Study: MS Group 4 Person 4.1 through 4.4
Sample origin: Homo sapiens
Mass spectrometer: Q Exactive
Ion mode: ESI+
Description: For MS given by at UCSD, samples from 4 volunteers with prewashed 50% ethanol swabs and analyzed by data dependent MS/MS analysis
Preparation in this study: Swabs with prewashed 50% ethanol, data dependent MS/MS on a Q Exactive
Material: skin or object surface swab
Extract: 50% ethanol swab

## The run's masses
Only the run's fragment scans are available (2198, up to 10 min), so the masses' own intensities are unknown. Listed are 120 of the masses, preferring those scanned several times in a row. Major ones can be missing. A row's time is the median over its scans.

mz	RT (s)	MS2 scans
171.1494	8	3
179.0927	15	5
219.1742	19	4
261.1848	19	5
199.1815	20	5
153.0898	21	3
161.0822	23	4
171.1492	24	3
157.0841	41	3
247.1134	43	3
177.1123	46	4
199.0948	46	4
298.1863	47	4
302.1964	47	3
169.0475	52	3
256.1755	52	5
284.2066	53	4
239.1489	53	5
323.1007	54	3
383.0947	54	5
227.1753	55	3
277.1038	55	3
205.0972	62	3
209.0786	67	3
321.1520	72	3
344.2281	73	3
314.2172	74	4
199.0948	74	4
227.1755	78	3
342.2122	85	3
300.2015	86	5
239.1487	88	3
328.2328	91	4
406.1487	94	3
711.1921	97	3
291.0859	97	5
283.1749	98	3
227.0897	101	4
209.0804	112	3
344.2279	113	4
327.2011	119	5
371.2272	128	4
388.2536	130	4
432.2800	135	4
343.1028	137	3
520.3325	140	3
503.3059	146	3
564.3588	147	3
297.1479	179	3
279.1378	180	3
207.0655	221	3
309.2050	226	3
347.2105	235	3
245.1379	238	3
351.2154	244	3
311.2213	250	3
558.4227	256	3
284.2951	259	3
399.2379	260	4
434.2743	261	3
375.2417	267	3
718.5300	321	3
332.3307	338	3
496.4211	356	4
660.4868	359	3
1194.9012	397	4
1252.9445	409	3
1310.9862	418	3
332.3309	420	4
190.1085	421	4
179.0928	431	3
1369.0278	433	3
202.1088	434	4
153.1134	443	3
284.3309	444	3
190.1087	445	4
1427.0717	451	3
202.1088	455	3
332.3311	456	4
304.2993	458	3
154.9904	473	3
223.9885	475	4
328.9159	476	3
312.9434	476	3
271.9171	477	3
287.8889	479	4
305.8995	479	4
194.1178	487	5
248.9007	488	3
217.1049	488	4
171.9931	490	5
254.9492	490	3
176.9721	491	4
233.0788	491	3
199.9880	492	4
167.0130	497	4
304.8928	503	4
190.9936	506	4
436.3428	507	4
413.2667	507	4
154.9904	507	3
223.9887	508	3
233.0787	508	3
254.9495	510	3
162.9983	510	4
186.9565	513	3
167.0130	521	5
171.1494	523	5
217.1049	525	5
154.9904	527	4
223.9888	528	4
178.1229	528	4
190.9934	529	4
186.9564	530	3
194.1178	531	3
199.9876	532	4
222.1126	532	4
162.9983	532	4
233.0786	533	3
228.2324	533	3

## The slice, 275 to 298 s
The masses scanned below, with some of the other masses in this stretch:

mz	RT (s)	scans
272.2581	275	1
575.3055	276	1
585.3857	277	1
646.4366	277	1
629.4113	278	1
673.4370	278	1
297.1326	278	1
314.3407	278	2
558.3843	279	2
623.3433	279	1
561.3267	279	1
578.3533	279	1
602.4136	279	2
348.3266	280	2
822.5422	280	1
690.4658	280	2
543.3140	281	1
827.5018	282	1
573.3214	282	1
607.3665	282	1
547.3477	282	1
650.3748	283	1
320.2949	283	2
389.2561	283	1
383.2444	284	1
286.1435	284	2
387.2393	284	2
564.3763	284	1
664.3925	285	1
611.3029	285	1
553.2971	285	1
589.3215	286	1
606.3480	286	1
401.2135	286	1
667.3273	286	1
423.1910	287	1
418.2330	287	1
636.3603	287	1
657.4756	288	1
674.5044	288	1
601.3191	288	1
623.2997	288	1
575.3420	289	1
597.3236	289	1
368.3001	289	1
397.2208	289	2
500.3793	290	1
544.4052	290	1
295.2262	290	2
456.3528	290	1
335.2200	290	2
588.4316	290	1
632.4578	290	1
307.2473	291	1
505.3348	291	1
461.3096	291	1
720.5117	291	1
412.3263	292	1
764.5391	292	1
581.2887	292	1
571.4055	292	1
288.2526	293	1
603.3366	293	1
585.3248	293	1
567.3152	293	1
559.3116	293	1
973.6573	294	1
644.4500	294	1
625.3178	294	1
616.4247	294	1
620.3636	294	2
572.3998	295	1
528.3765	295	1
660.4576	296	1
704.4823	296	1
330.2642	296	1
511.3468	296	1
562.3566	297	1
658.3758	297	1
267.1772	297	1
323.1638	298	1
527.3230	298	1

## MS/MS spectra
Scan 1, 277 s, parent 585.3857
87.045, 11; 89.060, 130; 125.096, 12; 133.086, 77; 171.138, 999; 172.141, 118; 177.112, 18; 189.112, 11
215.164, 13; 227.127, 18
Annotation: Tentatively CCCCCCCC(=O)OCCOCCOCCOCCOCCOCCOCCOCCOCCOCCO (C28H56O12, [M+H]+).
Candidates for C28H56O12 [M+H]+, with the chance of each:
CCCCCCCC(=O)OCCOCCOCCOCCOCCOCCOCCOCCOCCOCCO, p=55%
CCCCC(CC)C(=O)OCCOCCOCCOCCOCCOCCOCCOCCOCCOCCO, p=11%
none of these, p=34%
Peak formulas, by exact mass:
89.060: C4H9O2+
171.138: C10H19O2+

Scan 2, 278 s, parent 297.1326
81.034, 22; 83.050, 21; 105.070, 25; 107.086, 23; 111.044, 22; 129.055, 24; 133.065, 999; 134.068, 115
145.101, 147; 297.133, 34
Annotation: Ion C15H21O6+, likely [M+H]+ of C15H20O6; structure open.
Peak formulas, by exact mass:
133.065: C9H9O+
145.101: C11H13+
297.133: precursor

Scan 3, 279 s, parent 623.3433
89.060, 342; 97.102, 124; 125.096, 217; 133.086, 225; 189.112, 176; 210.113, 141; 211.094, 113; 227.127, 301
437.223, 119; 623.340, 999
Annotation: Appears at about the same time as scan 1, and the two masses fit one molecule, C28H56O12, as [M+H]+ there and [M+K]+ here. From this scan alone: Fragments with one fitting formula: 97.102 C7H13+, 89.060 C4H9O2+. Possible markers: 89.060 (polyethylene glycol unit).

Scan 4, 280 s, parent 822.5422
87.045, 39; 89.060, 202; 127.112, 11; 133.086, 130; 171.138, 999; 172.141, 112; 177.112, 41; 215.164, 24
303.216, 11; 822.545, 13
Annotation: [M+NH4]+ of C38H76O17, probably CCCCCCCC(=O)OCCOCCOCCOCCOCCOCCOCCOCCOCCOCCOCCOCCOCCOCCOCCO.
Candidates for C38H76O17 [M+NH4]+, with the chance of each:
CCCCCCCC(=O)OCCOCCOCCOCCOCCOCCOCCOCCOCCOCCOCCOCCOCCOCCOCCO, p=73%
CCCCC(CC)C(=O)OCCOCCOCCOCCOCCOCCOCCOCCOCCOCCOCCOCCOCCOCCOCCO, p=4%
none of these, p=23%
Peak formulas, by exact mass:
89.060: C4H9O2+ (*CCOCCO)
171.138: C10H19O2+ (*CCOC(=O)CCCCCCC)
822.545: precursor

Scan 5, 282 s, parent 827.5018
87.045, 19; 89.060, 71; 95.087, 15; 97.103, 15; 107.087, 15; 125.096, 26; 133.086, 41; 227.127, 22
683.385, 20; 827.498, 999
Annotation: Appears at about the same time as scan 4, and the two masses fit one molecule, C38H76O17, as [M+NH4]+ there and [M+Na]+ here. Tentatively CCCCCCCC(=O)OCCOCCOCCOCCOCCOCCOCCOCCOCCOCCOCCOCCOCCOCCOCCO (C38H76O17, [M+Na]+). This ion alone may not settle the call.
Peak formulas, by exact mass:
87.045: C4H7O2+
89.060: C4H9O2+
125.096: C8H13O+
227.127: C12H19O4+
683.385: C30H60NaO15+
827.498: precursor

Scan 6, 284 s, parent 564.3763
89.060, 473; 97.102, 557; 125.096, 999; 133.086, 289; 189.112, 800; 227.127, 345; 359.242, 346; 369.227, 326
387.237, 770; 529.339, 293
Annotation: Ion C28H54NO10+, likely [M+NH4]+ of C28H50O10; structure open.
Peak formulas, by exact mass:
89.060: C4H9O2+
97.102: C7H13+
125.096: C8H13O+
189.112: C9H17O4+
227.127: C12H19O4+
359.242: C19H35O6+
387.237: C20H35O7+
529.339: C28H49O9+

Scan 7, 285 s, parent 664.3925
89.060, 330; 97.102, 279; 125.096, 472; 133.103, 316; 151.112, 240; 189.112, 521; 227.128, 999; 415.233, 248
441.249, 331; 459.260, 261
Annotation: Composition C32H58NO13+; not identified further.
Peak formulas, by exact mass:
89.060: C4H9O2+
97.102: C7H13+
125.096: C8H13O+
151.112: C10H15O+
189.112: C9H17O4+
227.128: C12H19O4+
415.233: C21H35O8+
441.249: C23H37O8+
459.260: C23H39O9+

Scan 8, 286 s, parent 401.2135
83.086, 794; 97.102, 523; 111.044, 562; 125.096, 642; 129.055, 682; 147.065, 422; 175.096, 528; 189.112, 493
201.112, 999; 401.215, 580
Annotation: Composition C20H33O8+; not identified further.
Peak formulas, by exact mass:
83.086: C6H11+
97.102: C7H13+
111.044: C6H7O2+
125.096: C8H13O+
129.055: C6H9O3+
147.065: C6H11O4+
175.096: C8H15O4+
189.112: C9H17O4+
201.112: C10H17O4+
401.215: precursor

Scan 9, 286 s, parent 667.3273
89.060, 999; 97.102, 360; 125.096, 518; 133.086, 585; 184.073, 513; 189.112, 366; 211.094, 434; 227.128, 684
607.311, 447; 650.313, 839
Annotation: Fragments with one fitting formula: 97.102 C7H13+, 89.060 C4H9O2+. Possible markers: 89.060 (polyethylene glycol unit).

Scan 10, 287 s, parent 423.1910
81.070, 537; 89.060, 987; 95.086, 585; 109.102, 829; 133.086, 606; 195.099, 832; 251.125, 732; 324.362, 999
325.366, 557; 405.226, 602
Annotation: Fragments with one fitting formula: 109.102 C8H13+, 95.086 C7H11+, 89.060 C4H9O2+, 81.070 C6H9+. Possible markers: 89.060 (polyethylene glycol unit).

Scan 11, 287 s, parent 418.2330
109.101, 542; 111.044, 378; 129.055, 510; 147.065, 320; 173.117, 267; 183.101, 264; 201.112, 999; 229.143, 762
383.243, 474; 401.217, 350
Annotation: Fragments with one fitting formula: 109.101 C8H13+.

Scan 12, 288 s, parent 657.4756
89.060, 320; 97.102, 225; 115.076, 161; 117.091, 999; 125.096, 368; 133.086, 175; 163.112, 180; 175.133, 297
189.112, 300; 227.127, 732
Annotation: Best ion formula, uncertain: C33H69O12+. This ion alone may not settle the call.
Peak formulas, by exact mass:
89.060: C4H9O2+
97.102: C7H13+
115.076: C6H11O2+
117.091: C6H13O2+
125.096: C8H13O+
163.112: C11H15O+
175.133: C9H19O3+
189.112: C9H17O4+
227.127: C12H19O4+

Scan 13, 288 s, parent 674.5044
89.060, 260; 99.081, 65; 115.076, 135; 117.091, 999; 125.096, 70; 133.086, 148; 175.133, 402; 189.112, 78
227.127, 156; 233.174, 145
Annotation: Tentatively PPG (11), CC(O)COC(C)COC(C)COC(C)COC(C)COC(C)COC(C)COC(C)COC(C)COC(C)COC(C)CO (C33H68O12, [M+NH4]+). Class: Organooxygen compounds.
Candidates for C33H68O12 [M+NH4]+, with the chance of each:
PPG (11), CC(O)COC(C)COC(C)COC(C)COC(C)COC(C)COC(C)COC(C)COC(C)COC(C)COC(C)CO, p=51%
none of these, p=49%
Peak formulas, by exact mass:
89.060: C4H9O2+
99.081: C6H11O+
115.076: C6H11O2+
117.091: C6H13O2+
125.096: C8H13O+
175.133: C9H19O3+
189.112: C9H17O4+
227.127: C12H19O4+
233.174: C12H25O4+

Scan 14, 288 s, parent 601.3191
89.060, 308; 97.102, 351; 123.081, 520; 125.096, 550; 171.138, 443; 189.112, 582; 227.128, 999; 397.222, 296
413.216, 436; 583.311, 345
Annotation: Ion C30H49O12+, likely [M+H]+ of C30H48O12; structure open.
Peak formulas, by exact mass:
89.060: C4H9O2+
97.102: C7H13+
123.081: C8H11O+
125.096: C8H13O+
171.138: C10H19O2+
189.112: C9H17O4+
227.128: C12H19O4+
397.222: C21H33O7+
413.216: C21H33O8+
583.311: C30H47O11+

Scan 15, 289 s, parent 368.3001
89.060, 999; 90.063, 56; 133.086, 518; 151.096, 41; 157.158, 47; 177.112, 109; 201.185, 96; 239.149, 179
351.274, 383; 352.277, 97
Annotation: Ion C18H42NO6+, likely [M+NH4]+ of C18H38O6; structure open. Class: Organooxygen compounds.
Candidates for C18H38O6 [M+NH4]+, with the chance of each:
3,6,9,12,15-Pentaoxatricosan-1-ol, CCCCCCCCOCCOCCOCCOCCOCCO, p=29%
CCC(C)CCCCOCCOCCOCCOCCOCCO, p=11%
none of these, p=60%
Peak formulas, by exact mass:
89.060: C4H9O2+
151.096: C6H15O4+
157.158: C10H21O+
201.185: C12H25O2+
239.149: C10H23O6+
351.274: C18H39O6+

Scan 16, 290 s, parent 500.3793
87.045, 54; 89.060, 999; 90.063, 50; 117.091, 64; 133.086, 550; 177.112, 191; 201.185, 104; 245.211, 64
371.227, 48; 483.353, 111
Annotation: Ion C24H54NO9+, likely [M+NH4]+ of C24H50O9; structure open.
Candidates for C24H50O9 [M+NH4]+, with the chance of each:
CCCCCCCCOCCOCCOCCOCCOCCOCCOCCOCCO, p=47%
CCCCC(CC)COCCOCCOCCOCCOCCOCCOCCOCCO, p=5%
none of these, p=48%
Peak formulas, by exact mass:
87.045: C4H7O2+
89.060: C4H9O2+
117.091: C6H13O2+
201.185: C12H25O2+
245.211: C14H29O3+
371.227: C16H35O9+
483.353: C24H51O9+

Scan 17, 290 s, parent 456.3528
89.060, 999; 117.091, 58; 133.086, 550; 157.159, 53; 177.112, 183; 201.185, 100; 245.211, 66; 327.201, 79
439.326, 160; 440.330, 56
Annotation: Tentatively CCCCCCCCOCCOCCOCCOCCOCCOCCOCCO (C22H46O8, [M+NH4]+). Class: Organooxygen compounds.
Candidates for C22H46O8 [M+NH4]+, with the chance of each:
CCCCCCCCOCCOCCOCCOCCOCCOCCOCCO, p=50%
CCCCC(CC)COCCOCCOCCOCCOCCOCCOCCO, p=7%
none of these, p=43%
Peak formulas, by exact mass:
89.060: C4H9O2+
117.091: C6H13O2+
157.159: C10H21O+
201.185: C12H25O2+
245.211: C14H29O3+
327.201: C14H31O8+
439.326: C22H47O8+

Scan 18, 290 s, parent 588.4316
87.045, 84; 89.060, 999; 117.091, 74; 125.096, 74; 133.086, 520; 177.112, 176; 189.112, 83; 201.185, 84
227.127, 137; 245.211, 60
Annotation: Ion C28H62NO11+, likely [M+NH4]+ of C28H58O11; structure open.
Candidates for C28H58O11 [M+NH4]+, with the chance of each:
CCCCCCCCOCCOCCOCCOCCOCCOCCOCCOCCOCCOCCO, p=44%
none of these, p=56%
Peak formulas, by exact mass:
87.045: C4H7O2+
89.060: C4H9O2+
117.091: C6H13O2+
125.096: C8H13O+
189.112: C9H17O4+
201.185: C12H25O2+
227.127: C12H19O4+
245.211: C14H29O3+

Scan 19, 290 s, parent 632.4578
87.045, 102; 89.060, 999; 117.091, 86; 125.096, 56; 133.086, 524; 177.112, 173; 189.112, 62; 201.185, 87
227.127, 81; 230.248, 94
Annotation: [M+NH4]+ of C30H62O12; a weak lead is CCCCCCCCOCCOCCOCCOCCOCCOCCOCCOCCOCCOCCOCCO or something close to it. Class: Organooxygen compounds.
Candidates for C30H62O12 [M+NH4]+, with the chance of each:
CCCCCCCCOCCOCCOCCOCCOCCOCCOCCOCCOCCOCCOCCO, p=37%
none of these, p=63%
Peak formulas, by exact mass:
87.045: C4H7O2+
89.060: C4H9O2+
117.091: C6H13O2+
125.096: C8H13O+
189.112: C9H17O4+
201.185: C12H25O2+
227.127: C12H19O4+
230.248: C14H32NO+

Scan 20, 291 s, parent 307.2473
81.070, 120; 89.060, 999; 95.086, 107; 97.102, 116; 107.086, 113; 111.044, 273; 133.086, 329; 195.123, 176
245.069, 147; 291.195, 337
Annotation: Ion C16H35O5+, likely [M+H]+ of C16H34O5; structure open. Class: Organooxygen compounds.
Candidates for C16H34O5 [M+H]+, with the chance of each:
CCCCCCCCOCCOCCOCCOCCO, p=34%
none of these, p=66%
Peak formulas, by exact mass:
81.070: C6H9+
89.060: C4H9O2+
95.086: C7H11+
97.102: C7H13+
107.086: C8H11+
111.044: C6H7O2+
195.123: C8H19O5+

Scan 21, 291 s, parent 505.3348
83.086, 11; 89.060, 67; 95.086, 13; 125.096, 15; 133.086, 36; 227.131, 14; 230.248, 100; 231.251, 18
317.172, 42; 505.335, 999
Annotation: Comes out with scan 16, and the two masses fit one molecule, C24H50O9, as [M+NH4]+ there and [M+Na]+ here. That would make the ion C24H50NaO9+.
Peak formulas, by exact mass:
83.086: C6H11+
89.060: C4H9O2+
95.086: C7H11+
125.096: C8H13O+
505.335: precursor

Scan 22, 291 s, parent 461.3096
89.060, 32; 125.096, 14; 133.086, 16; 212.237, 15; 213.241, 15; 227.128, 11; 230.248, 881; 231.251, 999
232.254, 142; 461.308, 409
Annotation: Appears at about the same time as scan 17, and the two masses fit one molecule, C22H46O8, as [M+NH4]+ there and [M+Na]+ here. The ion is then C22H46NaO8+.

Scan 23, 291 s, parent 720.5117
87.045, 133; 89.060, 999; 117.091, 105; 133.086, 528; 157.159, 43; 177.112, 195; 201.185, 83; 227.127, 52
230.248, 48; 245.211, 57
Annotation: Fragments with one fitting formula: 89.060 C4H9O2+, 87.045 C4H7O2+. Possible markers: 89.060 (polyethylene glycol unit).

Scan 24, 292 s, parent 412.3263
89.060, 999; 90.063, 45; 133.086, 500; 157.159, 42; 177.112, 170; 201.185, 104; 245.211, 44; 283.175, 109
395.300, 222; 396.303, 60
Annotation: Ion C20H46NO7+, likely [M+NH4]+ of C20H42O7; structure open. Class: Organooxygen compounds.
Candidates for C20H42O7 [M+NH4]+, with the chance of each:
CCCCCCCCOCCOCCOCCOCCOCCOCCO, p=38%
CCCCC(CC)COCCOCCOCCOCCOCCOCCO, p=4%
none of these, p=58%
Peak formulas, by exact mass:
89.060: C4H9O2+
157.159: C10H21O+
201.185: C12H25O2+
283.175: C12H27O7+
395.300: C20H43O7+

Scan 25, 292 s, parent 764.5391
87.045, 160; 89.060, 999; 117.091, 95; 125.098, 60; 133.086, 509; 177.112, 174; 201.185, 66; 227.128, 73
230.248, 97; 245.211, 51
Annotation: Ion C36H78NO15+, likely [M+NH4]+ of C36H74O15; structure open.
Candidates for C36H74O15 [M+NH4]+, with the chance of each:
CCCCCCCCOCCOCCOCCOCCOCCOCCOCCOCCOCCOCCOCCOCCOCCOCCO, p=29%
none of these, p=71%
Peak formulas, by exact mass:
87.045: C4H7O2+
89.060: C4H9O2+
117.091: C6H13O2+
201.185: C12H25O2+
227.128: C12H19O4+
230.248: C14H32NO+
245.211: C14H29O3+

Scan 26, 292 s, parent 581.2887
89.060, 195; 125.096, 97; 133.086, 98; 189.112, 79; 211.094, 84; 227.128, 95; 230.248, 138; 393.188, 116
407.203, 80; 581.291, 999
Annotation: Fragments with one fitting formula: 89.060 C4H9O2+. Possible markers: 89.060 (polyethylene glycol unit).

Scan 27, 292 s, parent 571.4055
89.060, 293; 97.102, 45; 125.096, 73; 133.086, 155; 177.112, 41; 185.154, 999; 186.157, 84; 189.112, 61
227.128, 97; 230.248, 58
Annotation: Comes out with scan 18, and the two masses fit one molecule, C28H58O11, as [M+NH4]+ there and [M+H]+ here. The ion is then C28H59O11+.
Peak formulas, by exact mass:
89.060: C4H9O2+
97.102: C7H13+
125.096: C8H13O+
185.154: C11H21O2+
189.112: C9H17O4+
227.128: C12H19O4+

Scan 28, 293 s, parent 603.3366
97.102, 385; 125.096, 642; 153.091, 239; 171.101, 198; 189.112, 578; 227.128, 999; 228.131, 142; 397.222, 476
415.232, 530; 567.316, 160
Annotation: Best ion formula, uncertain: C30H51O12+.
Peak formulas, by exact mass:
97.102: C7H13+
125.096: C8H13O+
153.091: C9H13O2+
171.101: C9H15O3+
189.112: C9H17O4+
227.128: C12H19O4+
397.222: C21H33O7+
415.232: C21H35O8+
567.316: C30H47O10+

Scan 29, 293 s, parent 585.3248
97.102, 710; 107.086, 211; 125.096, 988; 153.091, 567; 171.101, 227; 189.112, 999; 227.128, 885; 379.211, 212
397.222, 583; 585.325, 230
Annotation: Best ion formula, uncertain: C30H49O11+.
Peak formulas, by exact mass:
97.102: C7H13+
107.086: C8H11+
125.096: C8H13O+
153.091: C9H13O2+
171.101: C9H15O3+
189.112: C9H17O4+
227.128: C12H19O4+
379.211: C21H31O6+
397.222: C21H33O7+
585.325: precursor

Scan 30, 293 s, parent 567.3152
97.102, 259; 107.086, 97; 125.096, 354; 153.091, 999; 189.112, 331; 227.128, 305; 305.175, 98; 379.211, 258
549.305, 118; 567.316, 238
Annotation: Best ion formula, uncertain: C30H47O10+. This ion alone may not settle the call.
Peak formulas, by exact mass:
97.102: C7H13+
107.086: C8H11+
125.096: C8H13O+
153.091: C9H13O2+
189.112: C9H17O4+
227.128: C12H19O4+
305.175: C18H25O4+
379.211: C21H31O6+
549.305: C30H45O9+
567.316: precursor

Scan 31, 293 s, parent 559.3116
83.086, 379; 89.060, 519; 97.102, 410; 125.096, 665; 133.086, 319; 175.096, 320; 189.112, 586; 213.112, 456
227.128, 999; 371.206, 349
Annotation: Ranked ion formulas (unconfirmed): C28H47O11+ 0.80; C29H43N4O7+ 0.17. If right, neutral C28H46O11, [M+H]+. Assuming C28H47O11+: assigned product ions: 371.206 C19H31O7+, 227.128 C12H19O4+, 213.112 C11H17O4+, 189.112 C9H17O4+, 175.096 C8H15O4+, 125.096 C8H13O+, 97.102 C7H13+, 89.060 C4H9O2+, 83.086 C6H11+.

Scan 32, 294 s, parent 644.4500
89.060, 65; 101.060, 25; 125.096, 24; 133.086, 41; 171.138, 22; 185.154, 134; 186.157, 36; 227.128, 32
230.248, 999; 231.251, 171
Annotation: Ranked ion formulas (unconfirmed): C38H62NO7+ 0.33. Fragments with one fitting formula: 89.060 C4H9O2+.

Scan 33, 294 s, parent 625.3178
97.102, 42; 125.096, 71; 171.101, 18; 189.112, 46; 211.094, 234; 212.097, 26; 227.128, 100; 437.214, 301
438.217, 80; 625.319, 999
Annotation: Best ion formula, uncertain: C30H50NaO12+.
Peak formulas, by exact mass:
97.102: C7H13+
125.096: C8H13O+
171.101: C9H15O3+
189.112: C9H17O4+
211.094: C9H16NaO4+
227.128: C12H19O4+
437.214: C21H34NaO8+
625.319: precursor

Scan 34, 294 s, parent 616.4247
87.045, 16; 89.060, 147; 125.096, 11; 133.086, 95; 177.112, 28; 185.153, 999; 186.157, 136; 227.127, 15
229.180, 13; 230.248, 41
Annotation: Tentatively CCCCCCCCC(=O)OCCOCCOCCOCCOCCOCCOCCOCCOCCOCCO (C29H58O12, [M+NH4]+).
Candidates for C29H58O12 [M+NH4]+, with the chance of each:
CCCCCCCCC(=O)OCCOCCOCCOCCOCCOCCOCCOCCOCCOCCO, p=64%
none of these, p=36%
Peak formulas, by exact mass:
89.060: C4H9O2+
185.153: C11H21O2+
230.248: C14H32NO+

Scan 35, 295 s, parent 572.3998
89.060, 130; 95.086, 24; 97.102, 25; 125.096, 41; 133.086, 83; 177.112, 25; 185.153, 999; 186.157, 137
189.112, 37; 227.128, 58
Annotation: [M+NH4]+ of C27H54O11, probably CCCCCCCCC(=O)OCCOCCOCCOCCOCCOCCOCCOCCOCCO.
Candidates for C27H54O11 [M+NH4]+, with the chance of each:
CCCCCCCCC(=O)OCCOCCOCCOCCOCCOCCOCCOCCOCCO, p=73%
none of these, p=27%
Peak formulas, by exact mass:
89.060: C4H9O2+ (*CCOCCO)
125.096: C8H13O+
185.153: C11H21O2+ (*CCOC(=O)CCCCCCCC)
227.128: C12H19O4+

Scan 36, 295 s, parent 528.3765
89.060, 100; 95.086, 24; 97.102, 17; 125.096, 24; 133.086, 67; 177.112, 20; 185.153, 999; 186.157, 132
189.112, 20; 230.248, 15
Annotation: Tentatively CCCCCCCCC(=O)OCCOCCOCCOCCOCCOCCOCCOCCO (C25H50O10, [M+NH4]+).
Candidates for C25H50O10 [M+NH4]+, with the chance of each:
CCCCCCCCC(=O)OCCOCCOCCOCCOCCOCCOCCOCCO, p=62%
none of these, p=38%
Peak formulas, by exact mass:
89.060: C4H9O2+
185.153: C11H21O2+

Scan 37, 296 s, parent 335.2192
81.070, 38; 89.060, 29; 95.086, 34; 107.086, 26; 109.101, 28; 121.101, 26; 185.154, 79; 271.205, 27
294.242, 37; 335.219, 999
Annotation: Ion C18H32NaO4+, likely [M+Na]+ of C18H32O4; structure open. A better scan would help confirm this.
Peak formulas, by exact mass:
81.070: C6H9+
95.086: C7H11+
107.086: C8H11+
109.101: C8H13+
121.101: C9H13+
185.154: C11H21O2+
271.205: C17H28NaO+
335.219: precursor

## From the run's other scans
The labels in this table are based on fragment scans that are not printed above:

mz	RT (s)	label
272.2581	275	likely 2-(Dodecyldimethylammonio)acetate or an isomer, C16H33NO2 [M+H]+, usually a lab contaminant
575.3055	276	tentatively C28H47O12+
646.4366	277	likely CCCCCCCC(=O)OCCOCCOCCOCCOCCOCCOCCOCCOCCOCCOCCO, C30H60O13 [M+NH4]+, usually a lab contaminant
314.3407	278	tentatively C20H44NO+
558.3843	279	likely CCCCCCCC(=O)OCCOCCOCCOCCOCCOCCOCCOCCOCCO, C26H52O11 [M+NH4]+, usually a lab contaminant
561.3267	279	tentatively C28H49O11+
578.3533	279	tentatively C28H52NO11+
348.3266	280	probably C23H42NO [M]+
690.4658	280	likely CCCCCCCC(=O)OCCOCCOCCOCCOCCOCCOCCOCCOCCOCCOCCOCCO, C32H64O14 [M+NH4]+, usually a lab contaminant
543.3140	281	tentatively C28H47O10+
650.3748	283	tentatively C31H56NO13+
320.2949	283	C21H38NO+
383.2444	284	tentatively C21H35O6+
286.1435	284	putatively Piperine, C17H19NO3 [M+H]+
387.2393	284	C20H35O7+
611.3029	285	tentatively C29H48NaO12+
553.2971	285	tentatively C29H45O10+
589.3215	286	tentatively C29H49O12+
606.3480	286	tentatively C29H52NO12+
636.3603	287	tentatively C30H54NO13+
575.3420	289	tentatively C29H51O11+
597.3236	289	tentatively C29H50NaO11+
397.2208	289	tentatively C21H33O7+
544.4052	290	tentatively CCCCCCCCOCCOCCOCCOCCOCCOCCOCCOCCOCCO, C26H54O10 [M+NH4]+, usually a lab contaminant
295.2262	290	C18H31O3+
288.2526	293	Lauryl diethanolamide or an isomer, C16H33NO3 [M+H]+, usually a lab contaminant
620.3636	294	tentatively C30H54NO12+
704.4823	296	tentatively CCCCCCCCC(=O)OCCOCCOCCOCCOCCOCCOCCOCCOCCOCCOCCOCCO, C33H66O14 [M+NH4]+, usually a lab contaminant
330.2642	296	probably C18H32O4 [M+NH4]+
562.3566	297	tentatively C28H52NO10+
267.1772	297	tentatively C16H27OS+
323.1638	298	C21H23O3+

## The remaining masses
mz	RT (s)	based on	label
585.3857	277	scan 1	tentatively CCCCCCCC(=O)OCCOCCOCCOCCOCCOCCOCCOCCOCCOCCO, C28H56O12 [M+H]+, usually a lab contaminant
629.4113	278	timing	probably [M+H]+ of the molecule that gives 646.4366 (C30H60O13), usually a lab contaminant
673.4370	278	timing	probably [M+H]+ of the molecule that gives 690.4658 (C32H64O14), usually a lab contaminant
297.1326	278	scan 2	probably C15H20O6 [M+H]+
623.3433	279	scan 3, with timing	probably [M+K]+ of the molecule that gives 585.3857 (tentatively CCCCCCCC(=O)OCCOCCOCCOCCOCCOCCOCCOCCOCCOCCO), usually a lab contaminant
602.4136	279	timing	probably [M+NH4]+ of the molecule that gives 585.3857 (tentatively CCCCCCCC(=O)OCCOCCOCCOCCOCCOCCOCCOCCOCCOCCO), usually a lab contaminant
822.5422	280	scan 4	likely CCCCCCCC(=O)OCCOCCOCCOCCOCCOCCOCCOCCOCCOCCOCCOCCOCCOCCOCCO, C38H76O17 [M+NH4]+, usually a lab contaminant
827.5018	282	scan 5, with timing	probably [M+Na]+ of the molecule that gives 822.5422 (C38H76O17), usually a lab contaminant
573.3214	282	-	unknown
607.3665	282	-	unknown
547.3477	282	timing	probably [M+H]+ of the molecule that gives 564.3763 (C28H50O10)
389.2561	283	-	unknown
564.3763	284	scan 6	probably C28H50O10 [M+NH4]+
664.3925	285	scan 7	C32H58NO13+
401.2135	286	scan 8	C20H33O8+
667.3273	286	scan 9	unknown
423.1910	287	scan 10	unknown
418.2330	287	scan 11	unknown
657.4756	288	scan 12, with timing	probably [M+H]+ of the molecule that gives 674.5044 (tentatively PPG (11)), usually a lab contaminant
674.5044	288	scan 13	tentatively PPG (11), C33H68O12 [M+NH4]+, usually a lab contaminant
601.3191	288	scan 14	probably C30H48O12 [M+H]+
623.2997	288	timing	probably [M+Na]+ of the molecule that gives 601.3191 (C30H48O12)
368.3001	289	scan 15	probably C18H38O6 [M+NH4]+, in a PEG-type series, so probably a contaminant
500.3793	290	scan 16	probably C24H50O9 [M+NH4]+, in a PEG-type series, so probably a contaminant
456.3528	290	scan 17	tentatively CCCCCCCCOCCOCCOCCOCCOCCOCCOCCO, C22H46O8 [M+NH4]+, usually a lab contaminant
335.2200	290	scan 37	probably C18H32O4 [M+Na]+
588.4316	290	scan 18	probably C28H58O11 [M+NH4]+, in a PEG-type series, so probably a contaminant
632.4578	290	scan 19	tentatively CCCCCCCCOCCOCCOCCOCCOCCOCCOCCOCCOCCOCCOCCO or an isomer, C30H62O12 [M+NH4]+, usually a lab contaminant
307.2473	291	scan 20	probably C16H34O5 [M+H]+
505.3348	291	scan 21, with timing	probably [M+Na]+ of the molecule that gives 500.3793 (C24H50O9), in a PEG-type series, so probably a contaminant
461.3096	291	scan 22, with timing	probably [M+Na]+ of the molecule that gives 456.3528 (tentatively CCCCCCCCOCCOCCOCCOCCOCCOCCOCCO), usually a lab contaminant
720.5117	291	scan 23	unknown
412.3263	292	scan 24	probably C20H42O7 [M+NH4]+, in a PEG-type series, so probably a contaminant
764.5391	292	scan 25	probably C36H74O15 [M+NH4]+
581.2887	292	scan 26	unknown
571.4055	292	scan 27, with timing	probably [M+H]+ of the molecule that gives 588.4316 (C28H58O11), in a PEG-type series, so probably a contaminant
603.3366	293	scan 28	tentatively C30H51O12+
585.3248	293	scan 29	tentatively C30H49O11+
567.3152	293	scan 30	tentatively C30H47O10+
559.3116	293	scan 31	unknown
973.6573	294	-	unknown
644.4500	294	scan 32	unknown
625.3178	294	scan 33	tentatively C30H50NaO12+
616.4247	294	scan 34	tentatively CCCCCCCCC(=O)OCCOCCOCCOCCOCCOCCOCCOCCOCCOCCO, C29H58O12 [M+NH4]+, usually a lab contaminant
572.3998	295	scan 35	likely CCCCCCCCC(=O)OCCOCCOCCOCCOCCOCCOCCOCCOCCO, C27H54O11 [M+NH4]+, usually a lab contaminant
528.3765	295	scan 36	tentatively CCCCCCCCC(=O)OCCOCCOCCOCCOCCOCCOCCOCCO, C25H50O10 [M+NH4]+, usually a lab contaminant
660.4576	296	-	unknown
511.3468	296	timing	probably [M+H]+ of the molecule that gives 528.3765 (tentatively CCCCCCCCC(=O)OCCOCCOCCOCCOCCOCCOCCOCCO), usually a lab contaminant
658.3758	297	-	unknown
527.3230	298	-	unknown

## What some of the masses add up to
- At 277 s, 3 masses probably come from one molecule, tentatively CCCCCCCC(=O)OCCOCCOCCOCCOCCOCCOCCOCCOCCOCCO (C28H56O12), usually a lab contaminant: 585.3857 [M+H]+, 602.4136 [M+NH4]+ and 623.3433 [M+K]+.
- At 277 s, 2 masses probably come from one molecule, likely CCCCCCCC(=O)OCCOCCOCCOCCOCCOCCOCCOCCOCCOCCOCCO (C30H60O13), usually a lab contaminant: 646.4366 [M+NH4]+ and 629.4113 [M+H]+.
- At 280 s, 2 masses probably come from one molecule, likely CCCCCCCC(=O)OCCOCCOCCOCCOCCOCCOCCOCCOCCOCCOCCOCCOCCOCCOCCO (C38H76O17), usually a lab contaminant: 822.5422 [M+NH4]+ and 827.5018 [M+Na]+.
- At 280 s, 2 masses probably come from one molecule, likely CCCCCCCC(=O)OCCOCCOCCOCCOCCOCCOCCOCCOCCOCCOCCOCCO (C32H64O14), usually a lab contaminant: 690.4658 [M+NH4]+ and 673.4370 [M+H]+.
- At 284 s, 2 masses probably come from one molecule, C28H50O10: 564.3763 [M+NH4]+ and 547.3477 [M+H]+.
- At 288 s, 2 masses probably come from one molecule, tentatively PPG (11) (C33H68O12), usually a lab contaminant: 674.5044 [M+NH4]+ and 657.4756 [M+H]+.
- At 288 s, 2 masses probably come from one molecule, C30H48O12: 601.3191 [M+H]+ and 623.2997 [M+Na]+.
- At 290 s, 2 masses probably come from one molecule, C24H50O9, in a PEG-type series, so probably a contaminant: 500.3793 [M+NH4]+ and 505.3348 [M+Na]+.
- At 290 s, 2 masses probably come from one molecule, tentatively CCCCCCCCOCCOCCOCCOCCOCCOCCOCCO (C22H46O8), usually a lab contaminant: 456.3528 [M+NH4]+ and 461.3096 [M+Na]+.
- At 290 s, 2 masses probably come from one molecule, C28H58O11, in a PEG-type series, so probably a contaminant: 588.4316 [M+NH4]+ and 571.4055 [M+H]+.
- At 295 s, 2 masses probably come from one molecule, tentatively CCCCCCCCC(=O)OCCOCCOCCOCCOCCOCCOCCOCCO (C25H50O10), usually a lab contaminant: 528.3765 [M+NH4]+ and 511.3468 [M+H]+.